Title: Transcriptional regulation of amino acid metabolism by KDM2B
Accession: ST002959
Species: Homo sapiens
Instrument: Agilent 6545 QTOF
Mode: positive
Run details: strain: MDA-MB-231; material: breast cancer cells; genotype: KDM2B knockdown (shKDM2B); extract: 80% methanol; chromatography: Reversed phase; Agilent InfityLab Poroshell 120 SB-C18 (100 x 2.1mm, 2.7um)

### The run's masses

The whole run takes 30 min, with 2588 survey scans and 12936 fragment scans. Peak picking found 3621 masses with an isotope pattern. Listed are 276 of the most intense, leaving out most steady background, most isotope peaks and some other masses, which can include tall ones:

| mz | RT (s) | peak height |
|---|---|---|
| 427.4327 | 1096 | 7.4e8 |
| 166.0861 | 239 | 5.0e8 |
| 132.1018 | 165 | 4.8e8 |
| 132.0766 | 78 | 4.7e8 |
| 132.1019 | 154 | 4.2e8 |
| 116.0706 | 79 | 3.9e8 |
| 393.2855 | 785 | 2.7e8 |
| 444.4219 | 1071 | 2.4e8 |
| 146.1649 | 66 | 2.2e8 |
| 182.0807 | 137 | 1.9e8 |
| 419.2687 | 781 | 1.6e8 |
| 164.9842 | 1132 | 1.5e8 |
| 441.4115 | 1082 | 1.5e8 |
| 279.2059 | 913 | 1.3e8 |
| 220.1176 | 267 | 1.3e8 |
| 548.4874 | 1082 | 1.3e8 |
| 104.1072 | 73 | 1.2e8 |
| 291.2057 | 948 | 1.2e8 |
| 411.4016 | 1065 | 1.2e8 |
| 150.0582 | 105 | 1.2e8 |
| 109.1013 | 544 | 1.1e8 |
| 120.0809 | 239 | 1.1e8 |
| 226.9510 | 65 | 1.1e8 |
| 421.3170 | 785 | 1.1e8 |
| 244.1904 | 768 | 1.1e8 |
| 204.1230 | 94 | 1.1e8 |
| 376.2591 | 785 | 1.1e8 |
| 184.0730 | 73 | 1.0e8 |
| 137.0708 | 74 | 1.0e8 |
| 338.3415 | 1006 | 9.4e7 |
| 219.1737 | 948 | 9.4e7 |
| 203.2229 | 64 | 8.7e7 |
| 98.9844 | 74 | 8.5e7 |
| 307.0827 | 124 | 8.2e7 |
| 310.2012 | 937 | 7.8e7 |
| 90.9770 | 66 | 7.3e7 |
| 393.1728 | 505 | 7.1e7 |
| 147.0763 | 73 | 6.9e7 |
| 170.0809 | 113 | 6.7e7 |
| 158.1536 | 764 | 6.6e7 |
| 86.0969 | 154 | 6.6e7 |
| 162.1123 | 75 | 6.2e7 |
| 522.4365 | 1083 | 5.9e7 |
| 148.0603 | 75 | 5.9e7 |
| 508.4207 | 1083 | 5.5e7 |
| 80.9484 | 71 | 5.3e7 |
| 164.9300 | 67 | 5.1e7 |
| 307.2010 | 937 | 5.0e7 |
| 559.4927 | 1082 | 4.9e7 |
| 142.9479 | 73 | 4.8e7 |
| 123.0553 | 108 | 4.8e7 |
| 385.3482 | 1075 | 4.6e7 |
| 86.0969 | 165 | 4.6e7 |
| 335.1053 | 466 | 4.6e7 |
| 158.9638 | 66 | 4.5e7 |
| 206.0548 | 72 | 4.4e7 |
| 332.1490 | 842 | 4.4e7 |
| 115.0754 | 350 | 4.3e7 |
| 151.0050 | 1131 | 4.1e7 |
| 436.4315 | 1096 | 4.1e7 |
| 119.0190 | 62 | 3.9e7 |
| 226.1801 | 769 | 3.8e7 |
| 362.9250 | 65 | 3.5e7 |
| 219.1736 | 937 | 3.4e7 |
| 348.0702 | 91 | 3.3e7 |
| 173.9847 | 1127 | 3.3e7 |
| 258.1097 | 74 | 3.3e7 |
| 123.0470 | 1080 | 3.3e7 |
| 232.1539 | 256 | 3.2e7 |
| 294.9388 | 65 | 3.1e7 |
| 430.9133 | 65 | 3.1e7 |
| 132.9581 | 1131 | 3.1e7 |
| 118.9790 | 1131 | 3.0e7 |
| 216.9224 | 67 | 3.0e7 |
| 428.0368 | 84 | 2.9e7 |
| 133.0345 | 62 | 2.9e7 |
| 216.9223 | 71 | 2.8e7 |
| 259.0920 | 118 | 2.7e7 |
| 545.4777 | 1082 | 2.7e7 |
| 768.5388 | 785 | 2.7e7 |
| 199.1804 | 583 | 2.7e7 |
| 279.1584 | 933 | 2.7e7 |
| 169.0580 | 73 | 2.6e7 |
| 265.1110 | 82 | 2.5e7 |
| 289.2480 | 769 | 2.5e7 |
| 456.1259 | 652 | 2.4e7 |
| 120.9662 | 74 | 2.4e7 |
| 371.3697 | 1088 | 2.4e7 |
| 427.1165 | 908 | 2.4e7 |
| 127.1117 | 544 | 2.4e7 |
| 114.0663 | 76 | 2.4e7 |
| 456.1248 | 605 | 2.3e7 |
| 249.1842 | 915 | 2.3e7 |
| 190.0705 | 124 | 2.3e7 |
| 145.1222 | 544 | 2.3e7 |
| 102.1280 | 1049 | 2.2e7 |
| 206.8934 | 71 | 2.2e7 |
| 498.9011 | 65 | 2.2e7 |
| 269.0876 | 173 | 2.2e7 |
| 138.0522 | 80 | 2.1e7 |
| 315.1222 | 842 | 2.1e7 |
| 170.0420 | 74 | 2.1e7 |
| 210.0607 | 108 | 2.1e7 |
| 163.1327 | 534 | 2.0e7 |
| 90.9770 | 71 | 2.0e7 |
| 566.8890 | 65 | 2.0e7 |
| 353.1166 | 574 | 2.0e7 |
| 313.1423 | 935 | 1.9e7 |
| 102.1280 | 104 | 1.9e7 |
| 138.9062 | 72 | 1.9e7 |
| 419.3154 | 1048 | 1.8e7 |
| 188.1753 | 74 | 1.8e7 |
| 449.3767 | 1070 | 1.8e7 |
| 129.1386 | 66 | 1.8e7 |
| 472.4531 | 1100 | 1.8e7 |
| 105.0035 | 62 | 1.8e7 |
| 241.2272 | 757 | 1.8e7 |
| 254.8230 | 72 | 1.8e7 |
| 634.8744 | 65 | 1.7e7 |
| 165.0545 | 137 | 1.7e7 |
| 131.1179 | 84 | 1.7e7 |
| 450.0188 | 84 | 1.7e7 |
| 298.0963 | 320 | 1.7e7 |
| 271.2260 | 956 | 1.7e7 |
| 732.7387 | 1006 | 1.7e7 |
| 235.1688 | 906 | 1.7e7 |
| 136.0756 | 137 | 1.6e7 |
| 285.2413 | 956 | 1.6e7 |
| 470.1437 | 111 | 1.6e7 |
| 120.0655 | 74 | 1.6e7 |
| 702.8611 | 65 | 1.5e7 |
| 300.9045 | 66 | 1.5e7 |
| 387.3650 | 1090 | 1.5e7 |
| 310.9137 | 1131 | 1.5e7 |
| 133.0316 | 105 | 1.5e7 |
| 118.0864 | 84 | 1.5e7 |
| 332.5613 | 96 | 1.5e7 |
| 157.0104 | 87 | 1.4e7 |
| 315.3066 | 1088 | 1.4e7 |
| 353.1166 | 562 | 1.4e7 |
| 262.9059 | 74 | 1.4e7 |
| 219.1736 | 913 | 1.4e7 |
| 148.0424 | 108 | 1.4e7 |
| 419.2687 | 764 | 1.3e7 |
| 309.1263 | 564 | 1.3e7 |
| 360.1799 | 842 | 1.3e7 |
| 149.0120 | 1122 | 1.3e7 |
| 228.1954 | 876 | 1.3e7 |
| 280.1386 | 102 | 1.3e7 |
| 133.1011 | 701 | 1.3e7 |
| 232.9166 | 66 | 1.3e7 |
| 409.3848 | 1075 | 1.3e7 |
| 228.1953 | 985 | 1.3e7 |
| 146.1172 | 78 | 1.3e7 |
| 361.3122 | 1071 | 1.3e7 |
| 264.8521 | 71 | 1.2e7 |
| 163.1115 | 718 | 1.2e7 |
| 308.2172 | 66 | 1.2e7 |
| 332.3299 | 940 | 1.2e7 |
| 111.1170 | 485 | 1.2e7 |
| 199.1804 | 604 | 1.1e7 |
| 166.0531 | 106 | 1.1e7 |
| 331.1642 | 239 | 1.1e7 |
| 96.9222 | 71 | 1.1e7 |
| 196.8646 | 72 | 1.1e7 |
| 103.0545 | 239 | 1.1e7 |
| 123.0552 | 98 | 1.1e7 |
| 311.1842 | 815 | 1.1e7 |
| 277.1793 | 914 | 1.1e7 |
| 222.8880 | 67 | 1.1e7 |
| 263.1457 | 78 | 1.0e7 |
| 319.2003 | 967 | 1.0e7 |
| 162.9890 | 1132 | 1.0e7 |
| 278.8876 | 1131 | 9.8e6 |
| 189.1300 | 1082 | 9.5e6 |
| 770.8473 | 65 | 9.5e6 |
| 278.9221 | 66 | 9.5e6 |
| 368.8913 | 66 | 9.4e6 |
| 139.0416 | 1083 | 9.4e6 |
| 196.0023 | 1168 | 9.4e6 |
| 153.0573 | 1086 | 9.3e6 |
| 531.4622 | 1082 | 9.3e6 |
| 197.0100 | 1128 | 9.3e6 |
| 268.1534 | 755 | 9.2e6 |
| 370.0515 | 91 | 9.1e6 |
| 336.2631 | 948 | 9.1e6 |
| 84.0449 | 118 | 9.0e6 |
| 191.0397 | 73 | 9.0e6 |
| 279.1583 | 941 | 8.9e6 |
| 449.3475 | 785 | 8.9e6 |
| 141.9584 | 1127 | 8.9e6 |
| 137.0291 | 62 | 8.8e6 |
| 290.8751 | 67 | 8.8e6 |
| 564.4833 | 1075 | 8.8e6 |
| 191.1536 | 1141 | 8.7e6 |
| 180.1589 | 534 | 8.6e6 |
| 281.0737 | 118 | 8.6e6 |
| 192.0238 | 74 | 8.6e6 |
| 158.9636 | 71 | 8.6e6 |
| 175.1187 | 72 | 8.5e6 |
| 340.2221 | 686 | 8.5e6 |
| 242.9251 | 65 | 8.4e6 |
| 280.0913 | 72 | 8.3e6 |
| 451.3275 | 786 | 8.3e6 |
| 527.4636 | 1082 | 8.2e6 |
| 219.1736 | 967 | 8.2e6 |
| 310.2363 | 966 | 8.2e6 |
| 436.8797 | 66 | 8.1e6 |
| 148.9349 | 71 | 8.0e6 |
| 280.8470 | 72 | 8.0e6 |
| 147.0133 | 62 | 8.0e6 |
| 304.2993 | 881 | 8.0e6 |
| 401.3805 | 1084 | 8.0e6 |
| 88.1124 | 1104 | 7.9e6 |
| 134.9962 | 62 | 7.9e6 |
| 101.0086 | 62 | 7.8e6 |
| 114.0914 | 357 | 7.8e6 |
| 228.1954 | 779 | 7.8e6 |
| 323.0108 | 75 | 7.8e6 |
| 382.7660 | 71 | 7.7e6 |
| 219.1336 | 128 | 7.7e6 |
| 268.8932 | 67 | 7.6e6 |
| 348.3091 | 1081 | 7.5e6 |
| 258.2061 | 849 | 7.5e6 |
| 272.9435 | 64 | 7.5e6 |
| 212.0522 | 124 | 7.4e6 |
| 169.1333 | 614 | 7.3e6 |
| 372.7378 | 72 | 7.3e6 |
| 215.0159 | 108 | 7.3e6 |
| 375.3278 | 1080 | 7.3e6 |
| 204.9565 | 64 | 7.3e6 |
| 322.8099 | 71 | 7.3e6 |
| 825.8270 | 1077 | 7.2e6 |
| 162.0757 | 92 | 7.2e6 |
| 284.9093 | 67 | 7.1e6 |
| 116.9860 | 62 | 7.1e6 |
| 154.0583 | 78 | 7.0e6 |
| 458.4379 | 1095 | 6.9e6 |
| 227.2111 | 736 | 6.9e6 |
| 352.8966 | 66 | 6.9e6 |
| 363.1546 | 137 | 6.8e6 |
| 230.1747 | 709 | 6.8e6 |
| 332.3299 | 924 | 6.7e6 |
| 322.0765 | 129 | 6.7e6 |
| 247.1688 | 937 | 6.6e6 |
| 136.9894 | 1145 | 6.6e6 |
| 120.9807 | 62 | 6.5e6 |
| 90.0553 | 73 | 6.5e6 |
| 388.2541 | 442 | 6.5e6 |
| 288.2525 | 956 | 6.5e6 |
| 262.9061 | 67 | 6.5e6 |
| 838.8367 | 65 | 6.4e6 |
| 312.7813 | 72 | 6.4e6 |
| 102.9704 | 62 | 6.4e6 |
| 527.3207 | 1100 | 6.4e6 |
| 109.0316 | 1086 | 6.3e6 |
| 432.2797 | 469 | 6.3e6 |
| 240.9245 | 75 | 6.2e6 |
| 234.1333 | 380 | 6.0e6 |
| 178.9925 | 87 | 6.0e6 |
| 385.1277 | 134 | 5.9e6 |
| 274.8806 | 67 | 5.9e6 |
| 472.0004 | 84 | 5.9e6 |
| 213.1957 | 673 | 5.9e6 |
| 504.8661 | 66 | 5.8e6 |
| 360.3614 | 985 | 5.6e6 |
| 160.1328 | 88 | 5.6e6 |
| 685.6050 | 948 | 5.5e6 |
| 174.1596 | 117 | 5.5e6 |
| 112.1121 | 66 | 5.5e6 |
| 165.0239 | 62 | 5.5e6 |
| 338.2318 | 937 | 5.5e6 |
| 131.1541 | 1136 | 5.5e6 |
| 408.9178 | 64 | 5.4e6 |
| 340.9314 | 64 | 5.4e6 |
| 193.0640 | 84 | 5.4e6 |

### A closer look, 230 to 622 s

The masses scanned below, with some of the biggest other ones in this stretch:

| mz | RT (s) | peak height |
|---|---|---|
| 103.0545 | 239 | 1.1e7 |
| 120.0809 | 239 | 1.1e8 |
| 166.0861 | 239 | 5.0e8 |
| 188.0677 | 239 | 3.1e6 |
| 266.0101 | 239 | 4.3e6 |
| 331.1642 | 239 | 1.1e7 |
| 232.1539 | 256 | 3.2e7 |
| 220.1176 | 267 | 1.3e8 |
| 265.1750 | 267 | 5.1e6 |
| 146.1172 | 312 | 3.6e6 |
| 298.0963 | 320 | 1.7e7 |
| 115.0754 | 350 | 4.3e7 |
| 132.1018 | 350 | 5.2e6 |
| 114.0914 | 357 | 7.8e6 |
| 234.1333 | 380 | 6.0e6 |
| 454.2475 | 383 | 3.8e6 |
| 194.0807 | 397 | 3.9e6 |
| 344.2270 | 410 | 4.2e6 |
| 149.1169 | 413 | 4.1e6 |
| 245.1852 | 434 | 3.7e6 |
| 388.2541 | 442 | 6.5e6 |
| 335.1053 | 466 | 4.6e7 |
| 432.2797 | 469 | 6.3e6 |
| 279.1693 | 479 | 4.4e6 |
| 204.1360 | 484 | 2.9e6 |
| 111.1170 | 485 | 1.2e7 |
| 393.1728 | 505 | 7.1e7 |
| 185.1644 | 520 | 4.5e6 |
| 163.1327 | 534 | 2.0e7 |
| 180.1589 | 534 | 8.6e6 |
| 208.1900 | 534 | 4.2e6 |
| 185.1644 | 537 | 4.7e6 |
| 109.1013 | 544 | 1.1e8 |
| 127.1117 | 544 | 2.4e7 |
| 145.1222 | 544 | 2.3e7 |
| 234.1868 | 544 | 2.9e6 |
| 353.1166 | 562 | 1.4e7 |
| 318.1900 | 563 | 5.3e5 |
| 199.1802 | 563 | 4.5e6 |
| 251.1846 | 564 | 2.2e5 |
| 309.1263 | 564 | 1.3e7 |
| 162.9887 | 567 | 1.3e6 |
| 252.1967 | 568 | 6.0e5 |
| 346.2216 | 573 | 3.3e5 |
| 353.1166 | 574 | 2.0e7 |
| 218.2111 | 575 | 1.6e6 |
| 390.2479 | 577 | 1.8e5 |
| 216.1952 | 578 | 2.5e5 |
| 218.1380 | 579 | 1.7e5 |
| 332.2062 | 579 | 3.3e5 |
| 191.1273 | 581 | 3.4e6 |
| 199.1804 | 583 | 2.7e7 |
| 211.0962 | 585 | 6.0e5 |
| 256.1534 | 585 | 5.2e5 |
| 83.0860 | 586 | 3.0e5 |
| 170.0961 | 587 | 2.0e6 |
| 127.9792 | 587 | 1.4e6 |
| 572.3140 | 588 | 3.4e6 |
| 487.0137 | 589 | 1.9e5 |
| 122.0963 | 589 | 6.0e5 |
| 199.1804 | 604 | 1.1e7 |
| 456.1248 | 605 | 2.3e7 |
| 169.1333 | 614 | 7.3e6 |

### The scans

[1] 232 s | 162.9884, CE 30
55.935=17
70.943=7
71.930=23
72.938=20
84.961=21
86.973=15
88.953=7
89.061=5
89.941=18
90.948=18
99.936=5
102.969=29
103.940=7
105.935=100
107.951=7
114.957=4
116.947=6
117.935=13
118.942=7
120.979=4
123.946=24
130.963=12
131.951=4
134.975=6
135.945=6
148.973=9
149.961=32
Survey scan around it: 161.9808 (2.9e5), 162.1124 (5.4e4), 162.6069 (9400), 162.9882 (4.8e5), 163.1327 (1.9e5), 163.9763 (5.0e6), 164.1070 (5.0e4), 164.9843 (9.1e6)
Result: Reads as inorganic or metal-containing ion. Confidence 0.80.

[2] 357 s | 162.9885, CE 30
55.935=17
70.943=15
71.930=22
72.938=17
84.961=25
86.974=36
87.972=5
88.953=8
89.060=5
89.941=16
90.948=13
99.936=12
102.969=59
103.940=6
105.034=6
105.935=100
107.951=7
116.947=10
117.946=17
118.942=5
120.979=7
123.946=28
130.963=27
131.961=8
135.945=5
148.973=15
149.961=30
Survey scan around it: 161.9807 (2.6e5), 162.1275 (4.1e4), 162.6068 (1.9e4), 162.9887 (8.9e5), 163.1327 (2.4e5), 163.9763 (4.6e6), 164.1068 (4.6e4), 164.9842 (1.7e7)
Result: Reads as inorganic or metal-containing ion. Confidence 0.80.

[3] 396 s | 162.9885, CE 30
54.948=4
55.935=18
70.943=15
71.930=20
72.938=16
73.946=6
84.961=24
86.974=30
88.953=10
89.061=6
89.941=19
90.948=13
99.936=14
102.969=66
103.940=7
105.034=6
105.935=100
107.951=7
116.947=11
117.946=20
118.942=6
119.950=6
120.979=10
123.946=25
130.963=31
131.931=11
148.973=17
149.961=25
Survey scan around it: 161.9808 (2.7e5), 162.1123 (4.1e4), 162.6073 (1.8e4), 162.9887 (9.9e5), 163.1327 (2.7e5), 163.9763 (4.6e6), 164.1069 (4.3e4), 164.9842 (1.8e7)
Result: Reads as inorganic or metal-containing ion. Confidence 0.80.

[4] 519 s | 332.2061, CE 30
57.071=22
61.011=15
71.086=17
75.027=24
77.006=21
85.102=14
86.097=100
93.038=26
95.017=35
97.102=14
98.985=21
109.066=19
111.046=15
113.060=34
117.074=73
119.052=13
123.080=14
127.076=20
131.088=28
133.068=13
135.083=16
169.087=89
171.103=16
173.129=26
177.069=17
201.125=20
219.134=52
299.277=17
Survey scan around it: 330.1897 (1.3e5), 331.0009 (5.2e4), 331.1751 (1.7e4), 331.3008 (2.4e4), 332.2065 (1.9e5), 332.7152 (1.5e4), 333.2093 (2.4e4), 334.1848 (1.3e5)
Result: Tentative composition C16H30NO6+. This scan alone may not settle the call.

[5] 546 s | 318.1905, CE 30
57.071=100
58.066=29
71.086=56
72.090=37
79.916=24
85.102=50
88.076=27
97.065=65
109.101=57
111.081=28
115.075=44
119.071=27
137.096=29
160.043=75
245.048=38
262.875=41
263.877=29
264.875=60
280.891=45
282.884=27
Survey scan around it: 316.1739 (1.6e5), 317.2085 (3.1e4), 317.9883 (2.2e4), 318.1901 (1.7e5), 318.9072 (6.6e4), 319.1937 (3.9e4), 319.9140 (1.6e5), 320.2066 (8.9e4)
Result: Ion formula C15H28NO6+; adduct and structure open. This scan alone may not settle the call. Confidence 0.92.
Annotated peaks: m/z 137.096 C9H13O+; m/z 119.071 C5H11O3+; m/z 115.075 C6H11O2+; m/z 111.081 C7H11O+; m/z 109.101 C8H13+; m/z 97.065 C6H9O+; m/z 85.102 C6H13+; m/z 71.086 C5H11+; m/z 57.071 C4H9+

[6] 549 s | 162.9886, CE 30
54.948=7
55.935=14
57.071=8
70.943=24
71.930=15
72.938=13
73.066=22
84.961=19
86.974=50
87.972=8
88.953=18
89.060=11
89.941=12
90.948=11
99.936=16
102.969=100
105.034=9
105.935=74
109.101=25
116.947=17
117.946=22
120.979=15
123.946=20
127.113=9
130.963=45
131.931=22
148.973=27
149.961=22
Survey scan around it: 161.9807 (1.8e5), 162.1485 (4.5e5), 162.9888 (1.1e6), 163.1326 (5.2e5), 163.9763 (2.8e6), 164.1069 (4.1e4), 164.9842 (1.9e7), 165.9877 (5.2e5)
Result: Reads as inorganic or metal-containing ion. Confidence 0.80.

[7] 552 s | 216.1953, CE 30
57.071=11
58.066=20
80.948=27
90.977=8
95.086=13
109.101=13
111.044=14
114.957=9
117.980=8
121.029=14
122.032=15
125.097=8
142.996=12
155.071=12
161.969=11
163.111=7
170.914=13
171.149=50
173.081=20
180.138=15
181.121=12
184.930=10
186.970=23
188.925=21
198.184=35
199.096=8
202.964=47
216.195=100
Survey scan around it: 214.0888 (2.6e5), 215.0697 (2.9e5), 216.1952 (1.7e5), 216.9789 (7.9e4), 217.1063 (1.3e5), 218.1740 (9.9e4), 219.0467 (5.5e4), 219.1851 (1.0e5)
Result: Ion formula C12H26NO2+; adduct and structure open. Much of the strong signal is not assigned to this ion.

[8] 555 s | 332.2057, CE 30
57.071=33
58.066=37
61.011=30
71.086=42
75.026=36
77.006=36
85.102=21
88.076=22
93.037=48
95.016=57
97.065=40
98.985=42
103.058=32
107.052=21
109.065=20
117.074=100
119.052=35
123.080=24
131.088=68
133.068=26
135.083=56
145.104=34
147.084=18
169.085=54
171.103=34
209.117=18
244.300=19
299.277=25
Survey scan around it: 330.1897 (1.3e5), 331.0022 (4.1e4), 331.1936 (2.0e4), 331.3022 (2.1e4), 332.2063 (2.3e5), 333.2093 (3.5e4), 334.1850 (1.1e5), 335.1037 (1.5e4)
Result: Fragments with one fitting formula: 97.065 C6H9O+, 88.076 C4H10NO+, 85.102 C6H13+, 71.086 C5H11+, 58.066 C3H8N+. Formula: undetermined. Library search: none.

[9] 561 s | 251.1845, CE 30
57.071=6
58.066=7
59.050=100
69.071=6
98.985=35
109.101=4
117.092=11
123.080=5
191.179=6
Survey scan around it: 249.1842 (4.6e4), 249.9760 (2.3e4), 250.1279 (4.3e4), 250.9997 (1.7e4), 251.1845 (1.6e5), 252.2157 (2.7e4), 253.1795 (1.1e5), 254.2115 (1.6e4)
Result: C12H27O5+; most likely C12H26O5 as [M+H]+. No structure assigned. This scan alone may not settle the call. Confidence 0.90.
Candidates for C12H26O5 [M+H]+, with the chance of each: Tetrapropylene glycol, CC(O)COC(C)COC(C)COC(C)CO (0.37); 3-[3-[3-(3-hydroxypropoxy)propoxy]propoxy]propan-1-ol, OCCCOCCCOCCCOCCCO (0.08); CC(O)COCC(C)OC(C)COCC(C)O (0.05); CC(O)COC(C)COCC(C)OCC(C)O (0.05); 1-[2-[2-(2-hydroxypropoxy)propoxy]propoxy]propan-2-ol, CC(O)COCC(C)OCC(C)OCC(C)O (0.04); not listed (0.41)
Annotated peaks: m/z 123.080 C8H11O+; m/z 117.092 C6H13O2+; m/z 109.101 C8H13+; m/z 69.071 C5H9+; m/z 59.050 C3H7O+; m/z 57.071 C4H9+

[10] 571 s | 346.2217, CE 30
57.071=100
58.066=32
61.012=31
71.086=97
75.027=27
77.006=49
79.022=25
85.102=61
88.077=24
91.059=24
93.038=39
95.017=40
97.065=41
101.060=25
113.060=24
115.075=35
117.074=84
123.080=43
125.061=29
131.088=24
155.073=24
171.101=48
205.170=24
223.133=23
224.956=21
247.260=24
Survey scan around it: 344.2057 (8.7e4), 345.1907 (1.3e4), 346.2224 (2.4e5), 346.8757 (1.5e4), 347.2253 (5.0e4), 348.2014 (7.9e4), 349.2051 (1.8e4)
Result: Tentative composition C17H32NO6+. This scan alone may not settle the call. Confidence 0.77.
Annotated peaks: m/z 155.073 C11H9N+•; m/z 125.061 C7H9O2+; m/z 123.080 C8H11O+; m/z 115.075 C6H11O2+; m/z 113.060 C6H9O2+; m/z 101.060 C5H9O2+; m/z 97.065 C6H9O+; m/z 85.102 C6H13+; m/z 71.086 C5H11+; m/z 58.066 C3H8N+; m/z 57.071 C4H9+

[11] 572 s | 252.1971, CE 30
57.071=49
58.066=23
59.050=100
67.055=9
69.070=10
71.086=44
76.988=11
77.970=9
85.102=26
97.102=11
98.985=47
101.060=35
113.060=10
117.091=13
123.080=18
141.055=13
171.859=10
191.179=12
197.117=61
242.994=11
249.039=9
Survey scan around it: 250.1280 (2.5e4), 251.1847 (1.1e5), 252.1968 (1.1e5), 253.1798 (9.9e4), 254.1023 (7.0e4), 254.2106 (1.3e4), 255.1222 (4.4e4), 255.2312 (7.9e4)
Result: Fragments with one fitting formula: 113.060 C6H9O2+, 101.060 C5H9O2+, 97.102 C7H13+, 85.102 C6H13+, 71.086 C5H11+, 69.070 C5H9+, 58.066 C3H8N+. Formula: undetermined. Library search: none.

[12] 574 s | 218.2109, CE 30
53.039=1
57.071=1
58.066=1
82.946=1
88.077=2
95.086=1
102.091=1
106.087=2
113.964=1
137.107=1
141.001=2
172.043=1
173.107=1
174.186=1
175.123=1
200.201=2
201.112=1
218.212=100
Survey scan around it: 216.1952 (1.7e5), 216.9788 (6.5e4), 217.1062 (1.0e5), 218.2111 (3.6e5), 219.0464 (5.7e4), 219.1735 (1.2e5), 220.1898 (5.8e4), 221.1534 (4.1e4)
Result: Ion formula C12H28NO2+; adduct and structure open. Confidence 0.97.
Annotated peaks: m/z 218.212 precursor; m/z 200.201 C12H26NO+; m/z 174.186 C10H24NO+; m/z 95.086 C7H11+; m/z 57.071 C4H9+; m/z 53.039 C4H5+

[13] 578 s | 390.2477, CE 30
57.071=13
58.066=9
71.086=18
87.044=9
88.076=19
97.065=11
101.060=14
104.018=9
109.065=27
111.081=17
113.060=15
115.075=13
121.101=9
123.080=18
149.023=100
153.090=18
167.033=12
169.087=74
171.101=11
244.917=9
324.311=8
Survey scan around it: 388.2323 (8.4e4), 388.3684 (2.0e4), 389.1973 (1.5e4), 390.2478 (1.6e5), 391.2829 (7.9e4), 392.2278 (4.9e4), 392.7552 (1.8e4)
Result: Ion formula C19H36NO7+; adduct and structure open. Confidence 0.96.
Annotated peaks: m/z 169.087 C9H13O3+; m/z 149.023 C8H5O3+; m/z 123.080 C8H11O+; m/z 121.101 C9H13+; m/z 115.075 C6H11O2+; m/z 113.060 C6H9O2+; m/z 111.081 C7H11O+; m/z 109.065 C7H9O+; m/z 101.060 C5H9O2+; m/z 97.065 C6H9O+; m/z 87.044 C4H7O2+; m/z 71.086 C5H11+; m/z 57.071 C4H9+

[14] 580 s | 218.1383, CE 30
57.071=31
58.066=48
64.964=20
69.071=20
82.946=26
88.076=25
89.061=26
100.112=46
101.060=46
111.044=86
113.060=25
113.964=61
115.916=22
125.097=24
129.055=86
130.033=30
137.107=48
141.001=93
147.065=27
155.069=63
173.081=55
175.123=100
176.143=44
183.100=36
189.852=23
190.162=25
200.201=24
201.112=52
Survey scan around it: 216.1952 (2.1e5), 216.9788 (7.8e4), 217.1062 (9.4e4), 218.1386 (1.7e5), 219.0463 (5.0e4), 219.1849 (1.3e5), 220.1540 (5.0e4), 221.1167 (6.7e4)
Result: Ion formula C10H20NO4+; adduct and structure open.

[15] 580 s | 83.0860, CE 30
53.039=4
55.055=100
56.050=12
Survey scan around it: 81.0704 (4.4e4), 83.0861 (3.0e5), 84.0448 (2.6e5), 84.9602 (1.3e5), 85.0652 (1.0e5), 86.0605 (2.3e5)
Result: Mass differences fit C2H4 to 55.055. Formula: undetermined. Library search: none.

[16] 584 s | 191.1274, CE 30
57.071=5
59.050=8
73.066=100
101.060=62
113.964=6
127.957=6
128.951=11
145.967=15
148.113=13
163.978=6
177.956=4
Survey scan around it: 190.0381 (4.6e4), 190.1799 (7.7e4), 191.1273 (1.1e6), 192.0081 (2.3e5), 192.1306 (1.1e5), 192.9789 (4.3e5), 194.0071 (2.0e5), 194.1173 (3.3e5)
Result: C9H19O4+; most likely C9H18O4 as [M+H]+. No structure assigned. This scan alone may not settle the call. Confidence 0.86.
Annotated peaks: m/z 101.060 C5H9O2+; m/z 73.066 C4H9O+; m/z 59.050 C3H7O+; m/z 57.071 C4H9+

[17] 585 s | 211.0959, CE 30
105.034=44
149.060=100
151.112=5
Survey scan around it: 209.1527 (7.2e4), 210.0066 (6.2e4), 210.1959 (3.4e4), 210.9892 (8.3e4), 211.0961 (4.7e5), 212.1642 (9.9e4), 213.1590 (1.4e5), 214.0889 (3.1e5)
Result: Likely 2-(2-Hydroxyethoxy)ethyl benzoate, O=C(OCCOCCO)c1ccccc1 (C11H14O4, [M+H]+). Confidence 0.74.
Candidates for C11H14O4 [M+H]+, with the chance of each: 2-(2-Hydroxyethoxy)ethyl benzoate, O=C(OCCOCCO)c1ccccc1 (0.74); not listed (0.26)
Annotated peaks: m/z 149.060 C9H9O2+ (*CCOC(=O)c1ccccc1); m/z 105.034 C7H5O+ benzoyl

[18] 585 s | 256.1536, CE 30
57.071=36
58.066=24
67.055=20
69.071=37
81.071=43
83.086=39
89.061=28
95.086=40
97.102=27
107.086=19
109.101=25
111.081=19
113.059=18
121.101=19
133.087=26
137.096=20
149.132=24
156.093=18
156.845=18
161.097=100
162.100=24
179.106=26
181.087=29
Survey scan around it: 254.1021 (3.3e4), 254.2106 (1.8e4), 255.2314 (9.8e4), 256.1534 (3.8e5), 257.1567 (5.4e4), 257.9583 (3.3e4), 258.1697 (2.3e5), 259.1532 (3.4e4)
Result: Tentative composition C13H22NO4+. Confidence 0.87.
Annotated peaks: m/z 181.087 C10H13O3+; m/z 161.097 C11H13O+; m/z 149.132 C11H17+; m/z 137.096 C9H13O+; m/z 133.087 C6H13O3+; m/z 121.101 C9H13+; m/z 113.059 C6H9O2+; m/z 111.081 C7H11O+; m/z 109.101 C8H13+; m/z 107.086 C8H11+; m/z 97.102 C7H13+; m/z 95.086 C7H11+; m/z 89.061 C4H9O2+; m/z 83.086 C6H11+; m/z 81.071 C6H9+; m/z 69.071 C5H9+; m/z 67.055 C5H7+; m/z 58.066 C3H8N+; m/z 57.071 C4H9+

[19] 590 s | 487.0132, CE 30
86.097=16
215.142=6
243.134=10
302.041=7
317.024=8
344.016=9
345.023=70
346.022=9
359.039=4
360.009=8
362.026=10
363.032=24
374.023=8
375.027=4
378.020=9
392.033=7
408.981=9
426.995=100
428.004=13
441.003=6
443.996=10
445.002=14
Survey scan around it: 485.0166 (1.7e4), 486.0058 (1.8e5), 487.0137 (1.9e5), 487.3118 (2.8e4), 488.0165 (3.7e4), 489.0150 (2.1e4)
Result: Mass differences fit C2H4O2 to 426.995. Fragments with one fitting formula: 86.097 C5H12N+. Formula: undetermined. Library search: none.

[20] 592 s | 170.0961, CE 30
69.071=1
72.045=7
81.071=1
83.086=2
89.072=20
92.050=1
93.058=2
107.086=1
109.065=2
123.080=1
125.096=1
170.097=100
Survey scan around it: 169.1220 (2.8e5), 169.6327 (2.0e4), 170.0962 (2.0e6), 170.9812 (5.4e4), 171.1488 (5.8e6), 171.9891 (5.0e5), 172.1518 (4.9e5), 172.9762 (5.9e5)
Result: Ion formula C12H12N+; adduct and structure open.

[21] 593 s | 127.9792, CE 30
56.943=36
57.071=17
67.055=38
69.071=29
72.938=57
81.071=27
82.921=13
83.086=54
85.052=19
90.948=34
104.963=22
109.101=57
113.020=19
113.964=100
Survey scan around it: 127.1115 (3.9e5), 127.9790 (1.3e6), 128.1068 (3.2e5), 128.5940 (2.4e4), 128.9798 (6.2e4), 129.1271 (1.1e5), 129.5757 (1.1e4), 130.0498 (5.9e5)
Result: Likely iron adduct ion: FeC3H6NO+. Confidence 0.94.

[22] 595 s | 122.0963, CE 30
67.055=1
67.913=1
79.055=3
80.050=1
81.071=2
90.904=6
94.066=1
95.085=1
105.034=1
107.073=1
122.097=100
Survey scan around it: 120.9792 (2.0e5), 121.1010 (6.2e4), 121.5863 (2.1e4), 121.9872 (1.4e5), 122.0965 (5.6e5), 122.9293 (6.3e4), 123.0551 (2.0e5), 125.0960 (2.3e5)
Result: Ion formula C8H12N+; adduct and structure open. Confidence 0.95.
Annotated peaks: m/z 122.097 precursor; m/z 107.073 C7H9N+•; m/z 95.085 C7H11+; m/z 94.066 C6H8N+; m/z 81.071 C6H9+; m/z 80.050 C5H6N+; m/z 79.055 C6H7+; m/z 67.055 C5H7+

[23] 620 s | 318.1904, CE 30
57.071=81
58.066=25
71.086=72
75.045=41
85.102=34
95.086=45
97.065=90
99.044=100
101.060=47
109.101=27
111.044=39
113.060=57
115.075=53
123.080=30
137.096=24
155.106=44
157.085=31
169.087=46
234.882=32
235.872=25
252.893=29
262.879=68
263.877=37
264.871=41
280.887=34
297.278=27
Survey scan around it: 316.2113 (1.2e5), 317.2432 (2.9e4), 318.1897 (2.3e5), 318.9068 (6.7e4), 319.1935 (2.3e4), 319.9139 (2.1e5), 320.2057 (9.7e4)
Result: Tentative composition C15H28NO6+. Confidence 0.57.
Annotated peaks: m/z 169.087 C9H13O3+; m/z 137.096 C9H13O+; m/z 123.080 C8H11O+; m/z 115.075 C6H11O2+; m/z 113.060 C6H9O2+; m/z 111.044 C6H7O2+; m/z 109.101 C8H13+; m/z 101.060 C5H9O2+; m/z 99.044 C5H7O2+; m/z 97.065 C6H9O+; m/z 95.086 C7H11+; m/z 85.102 C6H13+; m/z 75.045 C3H7O2+; m/z 71.086 C5H11+; m/z 58.066 C3H8N+; m/z 57.071 C4H9+

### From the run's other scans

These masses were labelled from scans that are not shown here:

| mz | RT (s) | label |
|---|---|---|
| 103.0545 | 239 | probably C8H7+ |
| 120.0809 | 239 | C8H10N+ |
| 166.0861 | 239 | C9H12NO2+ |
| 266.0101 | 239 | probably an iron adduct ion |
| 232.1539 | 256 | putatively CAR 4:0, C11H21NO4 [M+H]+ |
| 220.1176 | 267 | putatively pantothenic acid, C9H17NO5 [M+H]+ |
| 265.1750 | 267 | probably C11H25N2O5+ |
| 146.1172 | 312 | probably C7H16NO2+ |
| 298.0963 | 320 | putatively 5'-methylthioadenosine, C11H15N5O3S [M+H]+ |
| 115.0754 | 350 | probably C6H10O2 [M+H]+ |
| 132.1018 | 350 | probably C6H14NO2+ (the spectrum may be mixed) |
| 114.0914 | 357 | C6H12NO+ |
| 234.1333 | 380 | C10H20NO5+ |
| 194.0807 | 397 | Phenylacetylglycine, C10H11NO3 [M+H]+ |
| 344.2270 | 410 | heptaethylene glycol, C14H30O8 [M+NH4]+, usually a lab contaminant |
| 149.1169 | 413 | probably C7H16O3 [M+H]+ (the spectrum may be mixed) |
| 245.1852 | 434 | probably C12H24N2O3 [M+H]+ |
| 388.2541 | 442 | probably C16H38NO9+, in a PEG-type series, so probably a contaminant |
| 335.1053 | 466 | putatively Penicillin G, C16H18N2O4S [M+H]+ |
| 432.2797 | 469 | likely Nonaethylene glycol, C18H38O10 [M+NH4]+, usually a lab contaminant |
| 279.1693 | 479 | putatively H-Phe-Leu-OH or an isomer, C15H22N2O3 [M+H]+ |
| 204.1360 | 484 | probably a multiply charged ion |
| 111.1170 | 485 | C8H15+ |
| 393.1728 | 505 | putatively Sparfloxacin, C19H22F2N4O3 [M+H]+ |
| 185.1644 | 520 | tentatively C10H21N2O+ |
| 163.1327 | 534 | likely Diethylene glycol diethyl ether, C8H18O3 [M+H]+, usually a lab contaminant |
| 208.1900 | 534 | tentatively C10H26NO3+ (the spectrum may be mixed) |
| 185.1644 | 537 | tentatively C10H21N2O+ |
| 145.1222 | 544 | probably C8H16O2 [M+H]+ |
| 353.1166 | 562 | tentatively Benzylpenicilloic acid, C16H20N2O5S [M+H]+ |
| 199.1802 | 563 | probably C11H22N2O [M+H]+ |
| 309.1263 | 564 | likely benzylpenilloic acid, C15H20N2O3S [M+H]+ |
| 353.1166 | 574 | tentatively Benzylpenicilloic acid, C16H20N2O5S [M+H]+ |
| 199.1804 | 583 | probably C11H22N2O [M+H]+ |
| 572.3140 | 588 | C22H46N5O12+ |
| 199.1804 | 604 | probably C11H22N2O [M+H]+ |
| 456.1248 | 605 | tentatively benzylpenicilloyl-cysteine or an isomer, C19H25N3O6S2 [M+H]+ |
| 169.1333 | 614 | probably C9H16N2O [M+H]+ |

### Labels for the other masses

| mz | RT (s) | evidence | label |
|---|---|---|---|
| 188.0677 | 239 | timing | probably [M+Na]+ of the molecule that gives 166.0861 (C9H11NO2) |
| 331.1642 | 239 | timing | probably [2M+H]+ of the molecule that gives 166.0861 (C9H11NO2) |
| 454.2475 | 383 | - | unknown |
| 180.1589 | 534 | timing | probably [M+NH4]+ of the molecule that gives 163.1327 (likely Diethylene glycol diethyl ether), usually a lab contaminant |
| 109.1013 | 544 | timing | probably [M+H-2H2O]+ of the molecule that gives 145.1222 (C8H16O2) |
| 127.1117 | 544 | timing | probably [M+H-H2O]+ of the molecule that gives 145.1222 (C8H16O2) |
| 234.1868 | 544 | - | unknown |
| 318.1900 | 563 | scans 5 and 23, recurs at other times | probably C15H28NO6+ (perhaps background, or a peak's tail) |
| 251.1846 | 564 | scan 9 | probably C12H26O5 [M+H]+ |
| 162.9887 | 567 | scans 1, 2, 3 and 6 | probably an inorganic or metal-containing ion |
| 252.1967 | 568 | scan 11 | unknown |
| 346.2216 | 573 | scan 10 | tentatively C17H32NO6+ |
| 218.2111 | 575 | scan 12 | C12H28NO2+ |
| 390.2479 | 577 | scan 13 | C19H36NO7+ |
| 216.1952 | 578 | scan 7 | probably C12H26NO2+ (the spectrum may be mixed) |
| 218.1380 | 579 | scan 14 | probably C10H20NO4+ |
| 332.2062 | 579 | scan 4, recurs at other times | tentatively C16H30NO6+ (perhaps background, or a peak's tail) |
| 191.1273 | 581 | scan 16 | probably C9H18O4 [M+H]+ |
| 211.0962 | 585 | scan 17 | likely 2-(2-Hydroxyethoxy)ethyl benzoate, C11H14O4 [M+H]+, usually a lab contaminant |
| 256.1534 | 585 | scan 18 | tentatively C13H22NO4+ |
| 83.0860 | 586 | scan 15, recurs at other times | unknown (perhaps background, or a peak's tail) |
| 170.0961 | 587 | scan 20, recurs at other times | probably C12H12N+ (perhaps background, or a peak's tail) |
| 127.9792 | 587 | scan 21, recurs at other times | probably an iron adduct ion (perhaps background, or a peak's tail) |
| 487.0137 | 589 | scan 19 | unknown |
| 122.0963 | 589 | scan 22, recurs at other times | C8H12N+ (perhaps background, or a peak's tail) |

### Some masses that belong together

- At 239 s, 3 masses probably come from one molecule, C9H11NO2: 166.0861 [M+H]+, 188.0677 [M+Na]+ and 331.1642 [2M+H]+.
- At 534 s, 2 masses probably come from one molecule, likely Diethylene glycol diethyl ether (C8H18O3), usually a lab contaminant: 163.1327 [M+H]+ and 180.1589 [M+NH4]+.
- At 544 s, 3 masses probably come from one molecule, C8H16O2: 145.1222 [M+H]+, 127.1117 [M+H-H2O]+ and 109.1013 [M+H-2H2O]+.